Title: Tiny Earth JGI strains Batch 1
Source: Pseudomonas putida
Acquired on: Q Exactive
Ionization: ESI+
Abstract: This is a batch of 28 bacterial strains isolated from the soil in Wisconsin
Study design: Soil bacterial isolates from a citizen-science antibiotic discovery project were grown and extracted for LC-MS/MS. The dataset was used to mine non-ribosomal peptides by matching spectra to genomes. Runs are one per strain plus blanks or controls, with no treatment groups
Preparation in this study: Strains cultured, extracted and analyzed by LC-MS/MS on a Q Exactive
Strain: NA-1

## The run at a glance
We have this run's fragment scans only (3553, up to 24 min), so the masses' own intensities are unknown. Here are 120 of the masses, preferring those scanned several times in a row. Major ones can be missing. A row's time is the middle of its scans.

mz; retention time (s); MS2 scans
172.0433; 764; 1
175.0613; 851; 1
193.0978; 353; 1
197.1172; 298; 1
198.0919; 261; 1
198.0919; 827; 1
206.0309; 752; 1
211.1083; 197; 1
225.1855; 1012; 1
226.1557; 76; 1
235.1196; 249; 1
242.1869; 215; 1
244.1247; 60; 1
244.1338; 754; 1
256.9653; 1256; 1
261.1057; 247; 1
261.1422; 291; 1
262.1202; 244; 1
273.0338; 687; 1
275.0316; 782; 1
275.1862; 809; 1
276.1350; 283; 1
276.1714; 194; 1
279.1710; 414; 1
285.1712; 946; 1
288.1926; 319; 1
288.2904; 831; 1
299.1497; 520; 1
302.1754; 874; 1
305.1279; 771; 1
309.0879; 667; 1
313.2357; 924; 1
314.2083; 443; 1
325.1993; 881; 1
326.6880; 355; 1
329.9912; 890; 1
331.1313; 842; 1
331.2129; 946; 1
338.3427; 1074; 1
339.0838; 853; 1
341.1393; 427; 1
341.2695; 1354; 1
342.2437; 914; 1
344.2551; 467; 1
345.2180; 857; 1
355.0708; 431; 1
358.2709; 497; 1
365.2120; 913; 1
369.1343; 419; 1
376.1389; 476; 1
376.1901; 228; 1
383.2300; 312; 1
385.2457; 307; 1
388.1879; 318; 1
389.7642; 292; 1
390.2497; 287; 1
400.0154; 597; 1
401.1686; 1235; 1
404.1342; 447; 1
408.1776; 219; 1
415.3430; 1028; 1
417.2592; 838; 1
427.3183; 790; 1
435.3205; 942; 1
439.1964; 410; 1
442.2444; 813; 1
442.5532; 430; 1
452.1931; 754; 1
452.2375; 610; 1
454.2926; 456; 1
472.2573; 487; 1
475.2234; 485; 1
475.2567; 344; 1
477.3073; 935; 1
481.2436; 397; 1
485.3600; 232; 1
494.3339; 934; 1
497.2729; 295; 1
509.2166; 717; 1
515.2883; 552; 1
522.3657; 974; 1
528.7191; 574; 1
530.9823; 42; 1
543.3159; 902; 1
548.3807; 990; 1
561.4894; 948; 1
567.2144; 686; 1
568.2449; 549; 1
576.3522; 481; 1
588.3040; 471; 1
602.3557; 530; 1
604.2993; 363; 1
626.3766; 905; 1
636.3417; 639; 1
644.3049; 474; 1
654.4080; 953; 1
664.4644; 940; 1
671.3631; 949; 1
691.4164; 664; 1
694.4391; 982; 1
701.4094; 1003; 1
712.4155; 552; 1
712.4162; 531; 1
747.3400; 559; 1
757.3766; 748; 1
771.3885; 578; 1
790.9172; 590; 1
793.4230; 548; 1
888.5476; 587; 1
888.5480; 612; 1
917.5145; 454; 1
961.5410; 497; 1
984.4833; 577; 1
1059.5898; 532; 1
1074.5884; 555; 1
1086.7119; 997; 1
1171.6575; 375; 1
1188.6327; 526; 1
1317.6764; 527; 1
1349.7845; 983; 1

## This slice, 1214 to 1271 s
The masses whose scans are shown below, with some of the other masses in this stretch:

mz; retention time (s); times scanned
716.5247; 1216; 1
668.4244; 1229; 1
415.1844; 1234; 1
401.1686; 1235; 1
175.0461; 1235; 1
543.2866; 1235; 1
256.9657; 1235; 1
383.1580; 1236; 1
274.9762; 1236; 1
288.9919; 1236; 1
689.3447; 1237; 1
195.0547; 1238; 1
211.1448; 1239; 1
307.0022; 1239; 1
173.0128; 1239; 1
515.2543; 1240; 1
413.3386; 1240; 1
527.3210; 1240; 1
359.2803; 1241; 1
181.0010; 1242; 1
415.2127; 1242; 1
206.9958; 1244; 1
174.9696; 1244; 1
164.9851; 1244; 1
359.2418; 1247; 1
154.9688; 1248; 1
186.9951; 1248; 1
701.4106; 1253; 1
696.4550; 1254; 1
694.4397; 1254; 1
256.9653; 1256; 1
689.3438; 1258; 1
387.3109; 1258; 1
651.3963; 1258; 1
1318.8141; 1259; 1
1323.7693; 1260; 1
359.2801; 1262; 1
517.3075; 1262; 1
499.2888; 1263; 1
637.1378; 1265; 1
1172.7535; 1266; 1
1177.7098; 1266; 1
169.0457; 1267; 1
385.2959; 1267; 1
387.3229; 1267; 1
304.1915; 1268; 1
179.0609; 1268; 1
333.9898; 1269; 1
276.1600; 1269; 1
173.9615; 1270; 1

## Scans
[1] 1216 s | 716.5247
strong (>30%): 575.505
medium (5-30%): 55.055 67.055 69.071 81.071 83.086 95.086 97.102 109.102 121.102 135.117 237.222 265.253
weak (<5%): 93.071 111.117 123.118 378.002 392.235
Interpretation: Lipid: PE 34:2 (C39H74NO8P, [M+H]+).
Assigned peaks: 575.505 = C37H67O4+ | 265.253 = C18H33O+ | 237.222 = C16H29O+ | 135.117 = C10H15+ | 123.118 = C9H15+ | 121.102 = C9H13+ | 109.102 = C8H13+ | 97.102 = C7H13+ | 95.086 = C7H11+ | 93.071 = C7H9+ | 83.086 = C6H11+ | 81.071 = C6H9+ | 69.071 = C5H9+ | 67.055 = C5H7+ | 55.055 = C4H7+

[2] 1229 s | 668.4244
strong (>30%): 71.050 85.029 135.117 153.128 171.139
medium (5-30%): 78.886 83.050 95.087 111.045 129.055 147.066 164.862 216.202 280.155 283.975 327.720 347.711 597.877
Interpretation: [M+NH4]+ of C32H58O13; a weak lead is Rha-Rha-C10-C10, CCCCCCCC(CC(=O)O)OC(=O)CC(CCCCCCC)OC1OC(C)C(O)C(O)C1OC1OC(C)C(O)C(O)C1O or something close to it.
Assigned peaks: 171.139 = C10H19O2+ | 153.128 = C10H17O+ | 147.066 = C6H11O4+ | 135.117 = C10H15+ | 129.055 = C6H9O3+ | 111.045 = C6H7O2+ | 95.087 = C7H11+ | 85.029 = C4H5O2+ | 83.050 = C5H7O+ | 71.050 = C4H7O+
Chance of each structure for C32H58O13 [M+NH4]+: Rha-Rha-C10-C10, CCCCCCCC(CC(=O)O)OC(=O)CC(CCCCCCC)OC1OC(C)C(O)C(O)C1OC1OC(C)C(O)C(O)C1O: 26% | CCCCCCCC(CC(=O)O)OC(=O)CC(CCCCCCC)OC1OC(C)C(O)C(OC2OC(C)C(O)C(O)C2O)C1O: 15% | other: 59%

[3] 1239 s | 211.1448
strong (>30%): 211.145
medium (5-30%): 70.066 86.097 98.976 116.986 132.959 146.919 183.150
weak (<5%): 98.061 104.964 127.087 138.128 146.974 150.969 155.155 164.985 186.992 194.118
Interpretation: [M+H]+ of C11H18N2O2; a weak lead is Cyclo(proline-leucine), CC(C)CC1NC(=O)C2CCCN2C1=O or something close to it. Class: Carboxylic acids and derivatives.
Assigned peaks: 211.145 = C11H19N2O2+ (precursor) | 194.118 = C11H16NO2+ | 183.150 = C10H19N2O+ | 155.155 = C9H19N2+ | 138.128 = C9H16N+ | 127.087 = C6H11N2O+ | 98.061 = C5H8NO+ | 86.097 = C5H12N+ | 70.066 = C4H8N+

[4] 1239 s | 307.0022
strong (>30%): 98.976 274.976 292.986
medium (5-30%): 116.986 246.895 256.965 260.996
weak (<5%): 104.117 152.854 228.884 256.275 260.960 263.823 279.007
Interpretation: Likely inorganic or metal-containing ion.

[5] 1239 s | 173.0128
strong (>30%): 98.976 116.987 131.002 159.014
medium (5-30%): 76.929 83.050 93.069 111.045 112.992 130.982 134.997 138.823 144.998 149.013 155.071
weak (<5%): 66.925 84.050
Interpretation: Probably not a sample metabolite as such: calcium adduct ion, CaC5H9O4+.

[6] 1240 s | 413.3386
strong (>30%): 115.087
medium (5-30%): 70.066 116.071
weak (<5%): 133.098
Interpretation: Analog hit: FA 16:1 amide of ornithine | [M+H]+ | delta +44.0262 | +C2H4O. (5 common, 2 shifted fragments) Ion C23H45N2O4+, neutral C23H44N2O4. The formula is firmer than the structure.
Assigned peaks: 133.098 = C5H13N2O2+ | 116.071 = C5H10NO2+ | 115.087 = C5H11N2O+ | 70.066 = C4H8N+

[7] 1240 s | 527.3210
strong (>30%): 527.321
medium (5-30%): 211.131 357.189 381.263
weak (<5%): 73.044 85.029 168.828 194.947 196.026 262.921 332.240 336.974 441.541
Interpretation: Likely Rha-C10-C10, CCCCCCCC(CC(=O)O)OC(=O)CC(CCCCCCC)OC1OC(C)C(O)C(O)C1O or a close isomer (C26H48O9, [M+Na]+). Class: Fatty Acyls.
Assigned peaks: 527.321 = C26H48NaO9+ (precursor) | 381.263 = C20H38NaO5+ | 357.189 = C16H30NaO7+ | 211.131 = C10H20NaO3+ | 85.029 = C4H5O2+
Chance of each structure for C26H48O9 [M+Na]+: Rha-C10-C10, CCCCCCCC(CC(=O)O)OC(=O)CC(CCCCCCC)OC1OC(C)C(O)C(O)C1O: 30% | CCCCCCCCC(OC(=O)CC(CCCCCCC)OC1OC(C)C(O)C(O)C1O)C(=O)O: 4% | other: 66%

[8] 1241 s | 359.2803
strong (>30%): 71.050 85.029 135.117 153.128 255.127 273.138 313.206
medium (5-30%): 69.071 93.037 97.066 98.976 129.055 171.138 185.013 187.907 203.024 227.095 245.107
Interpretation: Likely formula C20H38O5 ([M+H]+, ion C20H39O5+).
Assigned peaks: 171.138 = C10H19O2+ | 153.128 = C10H17O+ | 135.117 = C10H15+ | 129.055 = C6H9O3+ | 97.066 = C6H9O+ | 85.029 = C4H5O2+ | 71.050 = C4H7O+ | 69.071 = C5H9+
Chance of each structure for C20H38O5 [M+H]+: 10-(10-hydroxydecanoyloxy)decanoic acid, O=C(O)CCCCCCCCCOC(=O)CCCCCCCCCO (in silico): 13% | other: 87%

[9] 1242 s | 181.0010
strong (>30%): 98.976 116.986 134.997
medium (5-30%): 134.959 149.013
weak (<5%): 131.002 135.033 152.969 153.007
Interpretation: Likely inorganic or metal-containing ion.

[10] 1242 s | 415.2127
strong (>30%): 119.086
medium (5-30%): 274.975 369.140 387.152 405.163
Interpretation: Ion formula C24H31O6+; adduct and structure open.
Assigned peaks: 119.086 = C9H11+

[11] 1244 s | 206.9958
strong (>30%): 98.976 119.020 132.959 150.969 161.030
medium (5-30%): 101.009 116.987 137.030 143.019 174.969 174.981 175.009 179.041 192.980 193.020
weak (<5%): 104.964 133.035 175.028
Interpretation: Likely inorganic or metal-containing ion.

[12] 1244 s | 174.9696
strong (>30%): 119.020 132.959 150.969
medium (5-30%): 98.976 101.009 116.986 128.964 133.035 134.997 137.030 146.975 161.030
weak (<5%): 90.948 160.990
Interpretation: Probably not a sample metabolite as such: iron adduct ion, FeC4H7O4+.

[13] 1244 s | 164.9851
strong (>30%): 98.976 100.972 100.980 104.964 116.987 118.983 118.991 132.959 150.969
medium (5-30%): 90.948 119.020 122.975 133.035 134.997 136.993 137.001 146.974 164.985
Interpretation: Likely inorganic or metal-containing ion.

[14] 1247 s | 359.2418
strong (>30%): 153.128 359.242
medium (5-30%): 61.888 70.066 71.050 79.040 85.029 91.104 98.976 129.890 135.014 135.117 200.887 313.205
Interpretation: By mass alone: 153.128 C10H17O+, 135.117 C10H15+, 85.029 C4H5O2+, 71.050 C4H7O+.

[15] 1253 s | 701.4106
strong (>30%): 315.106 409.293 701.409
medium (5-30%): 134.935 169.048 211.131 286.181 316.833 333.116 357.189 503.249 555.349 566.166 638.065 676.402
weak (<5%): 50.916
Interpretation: [M+Na]+ of C34H62O13; a weak lead is CCCCCCCCCC(CC(=O)O)OC(=O)CC(CCCCCCC)OC1OC(C)C(O)C(O)C1OC1OC(C)C(O)C(O)C1O or something close to it. Class: Fatty Acyls.
Assigned peaks: 701.409 = C34H62NaO13+ (precursor) | 409.293 = C22H42NaO5+ | 333.116 = C12H22NaO9+ | 315.106 = C12H20NaO8+ | 211.131 = C10H20NaO3+ | 169.048 = C6H10NaO4+
Chance of each structure for C34H62O13 [M+Na]+: CCCCCCCCCC(CC(=O)O)OC(=O)CC(CCCCCCC)OC1OC(C)C(O)C(O)C1OC1OC(C)C(O)C(O)C1O: 18% | CCCCCCCCCC(CC(=O)O)OC(=O)CC(CCCCCCC)OC1OC(C)C(O)C(O)C1(O)C1OC(C)C(O)C(O)C1O: 3% | other: 79%

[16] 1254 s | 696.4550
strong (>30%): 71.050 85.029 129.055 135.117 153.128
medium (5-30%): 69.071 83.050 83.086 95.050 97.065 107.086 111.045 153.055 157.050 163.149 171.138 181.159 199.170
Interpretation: Elutes with scan 15, and together they fit one molecule, C34H62O13, as [M+Na]+ there and [M+NH4]+ here. Without that clue: [M+NH4]+ of C34H62O13; a weak lead is CCCCCCCCCC(CC(=O)OC(CCCCCCC)CC(=O)O)OC1OC(C)C(O)C(O)C1OC1OC(C)C(O)C(O)C1O or something close to it. Class: Fatty Acyls.
Assigned peaks: 199.170 = C12H23O2+ | 181.159 = C12H21O+ | 171.138 = C10H19O2+ | 163.149 = C12H19+ | 157.050 = C7H9O4+ | 153.128 = C10H17O+ | 153.055 = C8H9O3+ | 135.117 = C10H15+ | 129.055 = C6H9O3+ | 111.045 = C6H7O2+ | 107.086 = C8H11+ | 97.065 = C6H9O+ | 95.050 = C6H7O+ | 85.029 = C4H5O2+ | 83.086 = C6H11+ | 83.050 = C5H7O+ | 71.050 = C4H7O+ | 69.071 = C5H9+
Chance of each structure for C34H62O13 [M+NH4]+: CCCCCCCCCC(CC(=O)OC(CCCCCCC)CC(=O)O)OC1OC(C)C(O)C(O)C1OC1OC(C)C(O)C(O)C1O: 10% | CCCCCCCCCC(CC(=O)O)OC(=O)CC(CCCCCCC)OC1OC(C)C(O)C(O)C1OC1OC(C)C(O)C(O)C1O: 6% | other: 84%

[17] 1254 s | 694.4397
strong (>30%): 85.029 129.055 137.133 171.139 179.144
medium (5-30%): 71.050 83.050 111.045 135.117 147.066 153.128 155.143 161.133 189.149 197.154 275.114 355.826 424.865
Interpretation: Likely formula C34H60O13 ([M+NH4]+, ion C34H64NO13+). Class: Fatty Acyls.
Assigned peaks: 275.114 = C12H19O7+ | 197.154 = C12H21O2+ | 189.149 = C10H21O3+ | 179.144 = C12H19O+ | 171.139 = C10H19O2+ | 161.133 = C12H17+ | 155.143 = C10H19O+ | 153.128 = C10H17O+ | 147.066 = C6H11O4+ | 137.133 = C10H17+ | 135.117 = C10H15+ | 129.055 = C6H9O3+ | 111.045 = C6H7O2+ | 85.029 = C4H5O2+ | 83.050 = C5H7O+ | 71.050 = C4H7O+
Chance of each structure for C34H60O13 [M+NH4]+: CCCCCCC=CCC(CC(=O)O)OC(=O)CC(CCCCCCC)OC1OC(C)C(O)C(O)C1OC1OC(C)C(O)C(O)C1O: 10% | CCCCCC=CCCC(CC(=O)OC(CCCCCCC)CC(=O)O)OC1OC(C)C(O)C(O)C1OC1OC(C)C(O)C(O)C1O: 4% | CCCCCCCCCC(=CC(=O)O)OC(=O)CC(CCCCCCC)OC1OC(C)C(O)C(O)C1OC1OC(C)C(O)C(O)C1O: 3% | other: 83%

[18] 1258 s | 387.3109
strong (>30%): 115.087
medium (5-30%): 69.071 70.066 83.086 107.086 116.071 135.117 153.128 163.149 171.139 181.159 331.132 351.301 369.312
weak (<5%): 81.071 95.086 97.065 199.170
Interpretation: By mass alone: 171.139 C10H19O2+, 163.149 C12H19+, 153.128 C10H17O+, 135.117 C10H15+, 116.071 C5H10NO2+, 115.087 C5H11N2O+, 107.086 C8H11+, 83.086 C6H11+.

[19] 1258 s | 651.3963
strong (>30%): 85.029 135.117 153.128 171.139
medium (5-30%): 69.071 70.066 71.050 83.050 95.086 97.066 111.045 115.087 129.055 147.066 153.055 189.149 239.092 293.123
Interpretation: By mass alone: 171.139 C10H19O2+, 153.128 C10H17O+, 153.055 C8H9O3+, 147.066 C6H11O4+, 135.117 C10H15+, 129.055 C6H9O3+, 115.087 C5H11N2O+, 111.045 C6H7O2+, 97.066 C6H9O+, 95.086 C7H11+, 85.029 C4H5O2+, 83.050 C5H7O+.

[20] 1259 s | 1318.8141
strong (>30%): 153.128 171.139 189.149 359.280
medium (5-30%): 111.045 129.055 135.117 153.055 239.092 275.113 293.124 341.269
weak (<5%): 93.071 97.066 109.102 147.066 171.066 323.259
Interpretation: Tentative composition C64H120NO26+.
Assigned peaks: 359.280 = C20H39O5+ | 341.269 = C20H37O4+ | 293.124 = C12H21O8+ | 275.113 = C12H19O7+ | 239.092 = C12H15O5+ | 189.149 = C10H21O3+ | 171.139 = C10H19O2+ | 153.128 = C10H17O+ | 153.055 = C8H9O3+ | 135.117 = C10H15+ | 129.055 = C6H9O3+ | 111.045 = C6H7O2+ | 97.066 = C6H9O+

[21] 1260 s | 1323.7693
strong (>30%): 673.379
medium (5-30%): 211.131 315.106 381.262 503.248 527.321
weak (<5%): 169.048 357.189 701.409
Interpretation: Ion formula C64H116NaO26+; adduct and structure open. Some main peaks are unassigned, so the spectrum may be mixed.

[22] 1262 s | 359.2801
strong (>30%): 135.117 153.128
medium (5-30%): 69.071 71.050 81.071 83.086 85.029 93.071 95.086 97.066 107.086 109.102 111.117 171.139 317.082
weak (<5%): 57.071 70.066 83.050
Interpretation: Likely formula C20H38O5 ([M+H]+, ion C20H39O5+). Class: Fatty Acyls.
Assigned peaks: 171.139 = C10H19O2+ | 153.128 = C10H17O+ | 135.117 = C10H15+ | 111.117 = C8H15+ | 109.102 = C8H13+ | 107.086 = C8H11+ | 97.066 = C6H9O+ | 95.086 = C7H11+ | 93.071 = C7H9+ | 85.029 = C4H5O2+ | 83.086 = C6H11+ | 81.071 = C6H9+ | 71.050 = C4H7O+ | 69.071 = C5H9+

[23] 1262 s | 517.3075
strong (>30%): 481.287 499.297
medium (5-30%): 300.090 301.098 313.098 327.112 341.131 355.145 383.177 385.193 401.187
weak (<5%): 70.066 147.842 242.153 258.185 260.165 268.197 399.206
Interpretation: Precursor loses H2O to 499.297, 2 H2O to 481.287.

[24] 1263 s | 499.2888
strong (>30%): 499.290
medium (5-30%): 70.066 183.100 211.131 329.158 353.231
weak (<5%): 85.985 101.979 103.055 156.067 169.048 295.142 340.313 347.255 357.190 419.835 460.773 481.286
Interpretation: Precursor loses C6H10O4 to 353.231.

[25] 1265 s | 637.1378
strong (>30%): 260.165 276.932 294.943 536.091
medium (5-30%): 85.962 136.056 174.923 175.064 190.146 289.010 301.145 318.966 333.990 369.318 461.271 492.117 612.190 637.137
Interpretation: Candidate ion formulas, none certain: C20H31N4NaO16P+, score 0.58. The first would be C20H31N4O16P as [M+Na]+. Assuming C20H31N4NaO16P+: assigned product ions: 536.091 C16H24N3NaO14P+, 260.165 C16H22NO2+.

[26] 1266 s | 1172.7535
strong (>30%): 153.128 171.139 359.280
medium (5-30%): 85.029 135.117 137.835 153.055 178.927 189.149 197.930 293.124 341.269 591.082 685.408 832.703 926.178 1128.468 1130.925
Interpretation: By mass alone: 171.139 C10H19O2+, 153.128 C10H17O+, 153.055 C8H9O3+, 135.117 C10H15+, 85.029 C4H5O2+.

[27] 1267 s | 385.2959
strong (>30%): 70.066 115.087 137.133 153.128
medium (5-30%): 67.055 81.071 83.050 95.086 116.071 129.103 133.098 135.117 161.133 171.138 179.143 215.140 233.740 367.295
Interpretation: By mass alone: 171.138 C10H19O2+, 161.133 C12H17+, 153.128 C10H17O+, 137.133 C10H17+, 135.117 C10H15+, 133.098 C5H13N2O2+, 129.103 C6H13N2O+, 116.071 C5H10NO2+, 115.087 C5H11N2O+, 95.086 C7H11+, 83.050 C5H7O+, 81.071 C6H9+.

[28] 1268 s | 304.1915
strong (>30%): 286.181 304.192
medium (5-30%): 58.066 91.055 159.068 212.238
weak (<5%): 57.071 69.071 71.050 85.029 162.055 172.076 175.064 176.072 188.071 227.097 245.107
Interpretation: Ion formula C18H26NO3+; adduct and structure open.
Assigned peaks: 304.192 = C18H26NO3+ (precursor) | 286.181 = C18H24NO2+ | 188.071 = C11H10NO2+ | 159.068 = C10H9NO+• | 91.055 = C7H7+ | 58.066 = C3H8N+

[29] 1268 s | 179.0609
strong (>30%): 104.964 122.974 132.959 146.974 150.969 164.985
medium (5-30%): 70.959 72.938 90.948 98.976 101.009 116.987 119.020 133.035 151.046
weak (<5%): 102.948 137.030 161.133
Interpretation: Ion formula C12H7N2+; adduct and structure open. Possibly formed in the source. Some main peaks are unassigned, so the spectrum may be mixed.

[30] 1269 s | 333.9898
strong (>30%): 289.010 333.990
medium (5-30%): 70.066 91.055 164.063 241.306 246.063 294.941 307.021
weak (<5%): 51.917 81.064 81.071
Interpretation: By mass alone: 91.055 C7H7+. Candidate ion formulas, none certain: C15H13BrNOS+, score 0.09.

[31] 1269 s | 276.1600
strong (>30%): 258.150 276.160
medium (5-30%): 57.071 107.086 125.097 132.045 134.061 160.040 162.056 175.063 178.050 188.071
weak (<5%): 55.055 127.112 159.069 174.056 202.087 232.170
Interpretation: Ion formula C16H22NO3+; adduct and structure open.
Assigned peaks: 276.160 = C16H22NO3+ (precursor) | 258.150 = C16H20NO2+ | 232.170 = C15H22NO+ | 202.087 = C12H12NO2+ | 188.071 = C11H10NO2+ | 178.050 = C9H8NO3+ | 175.063 = C10H9NO2+• | 174.056 = C10H8NO2+ | 162.056 = C9H8NO2+ | 160.040 = C9H6NO2+ | 159.069 = C10H9NO+• | 134.061 = C8H8NO+ | 132.045 = C8H6NO+ | 127.112 = C8H15O+ | 125.097 = C8H13O+ | 107.086 = C8H11+ | 57.071 = C4H9+ | 55.055 = C4H7+
Chance of each structure for C16H21NO3 [M+H]+: 3-Heptyl-3-hydroxy-2,4(1H,3H)-quinoline-dione, CCCCCCCC1(O)C(=O)c2ccccc2N=C1O: 16% | other: 84%

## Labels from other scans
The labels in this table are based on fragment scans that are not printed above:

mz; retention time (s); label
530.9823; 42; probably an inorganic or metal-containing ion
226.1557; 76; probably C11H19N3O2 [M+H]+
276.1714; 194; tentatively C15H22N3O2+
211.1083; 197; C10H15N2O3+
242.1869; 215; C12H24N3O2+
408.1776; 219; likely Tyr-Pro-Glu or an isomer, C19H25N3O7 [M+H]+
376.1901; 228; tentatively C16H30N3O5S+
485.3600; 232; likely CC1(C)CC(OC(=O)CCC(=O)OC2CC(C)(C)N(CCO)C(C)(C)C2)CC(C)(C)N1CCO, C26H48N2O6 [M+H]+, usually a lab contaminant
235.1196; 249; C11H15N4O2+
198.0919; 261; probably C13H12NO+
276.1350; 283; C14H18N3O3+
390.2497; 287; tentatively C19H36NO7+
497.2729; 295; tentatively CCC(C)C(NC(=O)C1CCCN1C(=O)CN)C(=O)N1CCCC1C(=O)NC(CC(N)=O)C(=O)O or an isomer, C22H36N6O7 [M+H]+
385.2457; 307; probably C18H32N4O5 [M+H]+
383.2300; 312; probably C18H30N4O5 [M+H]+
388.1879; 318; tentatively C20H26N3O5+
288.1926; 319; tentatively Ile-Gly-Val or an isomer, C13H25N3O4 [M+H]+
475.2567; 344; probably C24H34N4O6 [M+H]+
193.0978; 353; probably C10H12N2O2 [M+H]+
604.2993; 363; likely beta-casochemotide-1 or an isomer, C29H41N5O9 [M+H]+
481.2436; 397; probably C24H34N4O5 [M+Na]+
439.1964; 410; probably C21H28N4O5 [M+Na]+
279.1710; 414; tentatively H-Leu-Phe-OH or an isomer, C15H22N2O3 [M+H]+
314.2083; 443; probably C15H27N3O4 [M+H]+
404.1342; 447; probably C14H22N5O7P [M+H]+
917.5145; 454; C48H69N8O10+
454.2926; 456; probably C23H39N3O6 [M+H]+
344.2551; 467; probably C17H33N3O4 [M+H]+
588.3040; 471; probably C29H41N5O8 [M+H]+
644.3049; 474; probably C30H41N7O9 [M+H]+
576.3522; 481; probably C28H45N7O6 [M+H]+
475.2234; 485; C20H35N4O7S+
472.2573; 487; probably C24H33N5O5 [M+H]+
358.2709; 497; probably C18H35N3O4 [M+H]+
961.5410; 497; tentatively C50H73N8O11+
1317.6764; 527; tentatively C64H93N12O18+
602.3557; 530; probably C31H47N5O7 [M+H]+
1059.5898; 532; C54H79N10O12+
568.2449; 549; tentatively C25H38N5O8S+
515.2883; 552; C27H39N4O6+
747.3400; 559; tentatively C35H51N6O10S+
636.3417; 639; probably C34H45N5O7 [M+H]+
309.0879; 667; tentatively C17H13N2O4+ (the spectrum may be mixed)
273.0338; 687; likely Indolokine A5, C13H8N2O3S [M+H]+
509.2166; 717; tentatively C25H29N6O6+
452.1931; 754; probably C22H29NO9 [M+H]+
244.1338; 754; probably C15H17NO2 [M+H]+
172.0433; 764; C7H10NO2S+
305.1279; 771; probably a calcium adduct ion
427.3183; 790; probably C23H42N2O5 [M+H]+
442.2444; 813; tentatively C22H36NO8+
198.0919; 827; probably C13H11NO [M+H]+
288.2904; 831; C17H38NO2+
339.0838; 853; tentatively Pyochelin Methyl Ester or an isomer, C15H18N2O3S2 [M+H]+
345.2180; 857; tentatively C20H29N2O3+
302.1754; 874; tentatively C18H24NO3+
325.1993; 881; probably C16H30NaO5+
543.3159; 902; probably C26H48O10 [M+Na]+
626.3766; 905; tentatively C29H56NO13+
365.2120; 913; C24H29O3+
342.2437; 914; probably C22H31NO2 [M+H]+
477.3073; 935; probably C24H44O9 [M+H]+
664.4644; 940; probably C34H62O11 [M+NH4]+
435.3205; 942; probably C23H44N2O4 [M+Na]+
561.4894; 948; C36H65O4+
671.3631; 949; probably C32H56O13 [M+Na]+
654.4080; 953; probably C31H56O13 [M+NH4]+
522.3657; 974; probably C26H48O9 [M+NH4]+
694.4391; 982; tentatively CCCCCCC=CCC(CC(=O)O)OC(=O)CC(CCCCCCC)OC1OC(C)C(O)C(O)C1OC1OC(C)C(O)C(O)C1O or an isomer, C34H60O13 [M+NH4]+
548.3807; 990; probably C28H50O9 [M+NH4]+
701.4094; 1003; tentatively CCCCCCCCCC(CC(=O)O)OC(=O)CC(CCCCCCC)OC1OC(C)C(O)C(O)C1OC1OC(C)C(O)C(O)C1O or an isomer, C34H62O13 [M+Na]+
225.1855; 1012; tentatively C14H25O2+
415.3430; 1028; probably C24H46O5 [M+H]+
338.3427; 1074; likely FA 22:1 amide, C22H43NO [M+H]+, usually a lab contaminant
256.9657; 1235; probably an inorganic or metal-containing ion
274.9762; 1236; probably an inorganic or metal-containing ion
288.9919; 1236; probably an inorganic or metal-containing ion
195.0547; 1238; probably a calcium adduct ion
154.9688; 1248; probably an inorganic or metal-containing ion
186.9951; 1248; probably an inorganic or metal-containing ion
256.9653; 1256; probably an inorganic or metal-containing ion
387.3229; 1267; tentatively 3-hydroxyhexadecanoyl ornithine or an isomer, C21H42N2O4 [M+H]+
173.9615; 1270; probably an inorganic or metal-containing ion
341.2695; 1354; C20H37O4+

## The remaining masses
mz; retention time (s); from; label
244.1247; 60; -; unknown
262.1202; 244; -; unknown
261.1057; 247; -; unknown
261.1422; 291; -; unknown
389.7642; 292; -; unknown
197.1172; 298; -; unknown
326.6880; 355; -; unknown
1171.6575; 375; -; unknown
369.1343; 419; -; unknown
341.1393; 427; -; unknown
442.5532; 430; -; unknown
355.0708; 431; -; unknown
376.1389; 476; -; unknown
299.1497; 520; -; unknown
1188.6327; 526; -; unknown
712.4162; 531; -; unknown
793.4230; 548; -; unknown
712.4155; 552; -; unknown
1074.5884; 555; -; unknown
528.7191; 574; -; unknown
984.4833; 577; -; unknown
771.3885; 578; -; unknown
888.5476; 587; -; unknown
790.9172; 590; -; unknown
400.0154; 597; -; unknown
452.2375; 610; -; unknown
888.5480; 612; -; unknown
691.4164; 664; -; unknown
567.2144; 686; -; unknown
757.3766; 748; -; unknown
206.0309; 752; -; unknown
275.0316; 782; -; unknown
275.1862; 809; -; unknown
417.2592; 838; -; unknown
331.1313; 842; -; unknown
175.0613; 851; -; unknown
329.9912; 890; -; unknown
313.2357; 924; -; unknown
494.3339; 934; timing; probably [M+NH4]+ of the molecule that gives 477.3073 (C24H44O9)
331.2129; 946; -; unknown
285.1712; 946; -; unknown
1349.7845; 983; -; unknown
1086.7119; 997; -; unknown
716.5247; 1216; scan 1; PE 34:2, C39H74NO8P [M+H]+
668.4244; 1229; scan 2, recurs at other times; tentatively Rha-Rha-C10-C10 or an isomer, C32H58O13 [M+NH4]+ (perhaps background, or a peak's tail)
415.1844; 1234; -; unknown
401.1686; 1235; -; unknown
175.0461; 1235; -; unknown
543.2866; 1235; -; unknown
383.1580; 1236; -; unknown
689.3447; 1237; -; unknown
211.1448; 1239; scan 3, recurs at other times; tentatively Cyclo(proline-leucine) or an isomer, C11H18N2O2 [M+H]+ (perhaps background, or a peak's tail)
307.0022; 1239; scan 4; probably an inorganic or metal-containing ion
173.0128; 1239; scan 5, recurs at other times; probably a calcium adduct ion (perhaps background, or a peak's tail)
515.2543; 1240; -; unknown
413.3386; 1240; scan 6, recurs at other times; probably C23H44N2O4 [M+H]+ (perhaps background, or a peak's tail)
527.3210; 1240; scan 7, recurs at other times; likely Rha-C10-C10 or an isomer, C26H48O9 [M+Na]+ (perhaps background, or a peak's tail)
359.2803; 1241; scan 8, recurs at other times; probably C20H38O5 [M+H]+ (perhaps background, or a peak's tail)
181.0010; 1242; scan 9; probably an inorganic or metal-containing ion
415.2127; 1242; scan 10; C24H31O6+
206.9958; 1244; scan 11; probably an inorganic or metal-containing ion
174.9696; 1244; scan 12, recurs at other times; probably an iron adduct ion (perhaps background, or a peak's tail)
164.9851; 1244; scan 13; probably an inorganic or metal-containing ion
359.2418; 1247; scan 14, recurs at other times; unknown (perhaps background, or a peak's tail)
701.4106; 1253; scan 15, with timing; tentatively CCCCCCCCCC(CC(=O)O)OC(=O)CC(CCCCCCC)OC1OC(C)C(O)C(O)C1OC1OC(C)C(O)C(O)C1O or an isomer, C34H62O13 [M+Na]+, though it may just be [M+Na]+ of the molecule that gives 696.4550 (C34H62O13)
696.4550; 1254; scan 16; tentatively CCCCCCCCCC(CC(=O)OC(CCCCCCC)CC(=O)O)OC1OC(C)C(O)C(O)C1OC1OC(C)C(O)C(O)C1O or an isomer, C34H62O13 [M+NH4]+
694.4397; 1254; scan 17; probably C34H60O13 [M+NH4]+
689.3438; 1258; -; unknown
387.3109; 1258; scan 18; unknown
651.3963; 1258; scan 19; unknown
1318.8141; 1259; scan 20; tentatively C64H120NO26+
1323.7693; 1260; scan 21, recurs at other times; probably C64H116NaO26+ (the spectrum may be mixed) (perhaps background, or a peak's tail)
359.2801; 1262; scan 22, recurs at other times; probably C20H38O5 [M+H]+ (perhaps background, or a peak's tail)
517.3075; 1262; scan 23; unknown
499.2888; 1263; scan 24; unknown
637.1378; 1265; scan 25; unknown
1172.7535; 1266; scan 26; unknown
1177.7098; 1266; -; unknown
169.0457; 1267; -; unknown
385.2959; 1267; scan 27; unknown
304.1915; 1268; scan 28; C18H26NO3+
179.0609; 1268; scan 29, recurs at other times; probably C12H7N2+ (the spectrum may be mixed) (perhaps background, or a peak's tail)
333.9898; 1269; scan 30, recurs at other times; unknown (perhaps background, or a peak's tail)
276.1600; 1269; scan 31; C16H22NO3+

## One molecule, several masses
- At 935 s, 2 masses probably come from one molecule, C24H44O9: 477.3073 [M+H]+ and 494.3339 [M+NH4]+.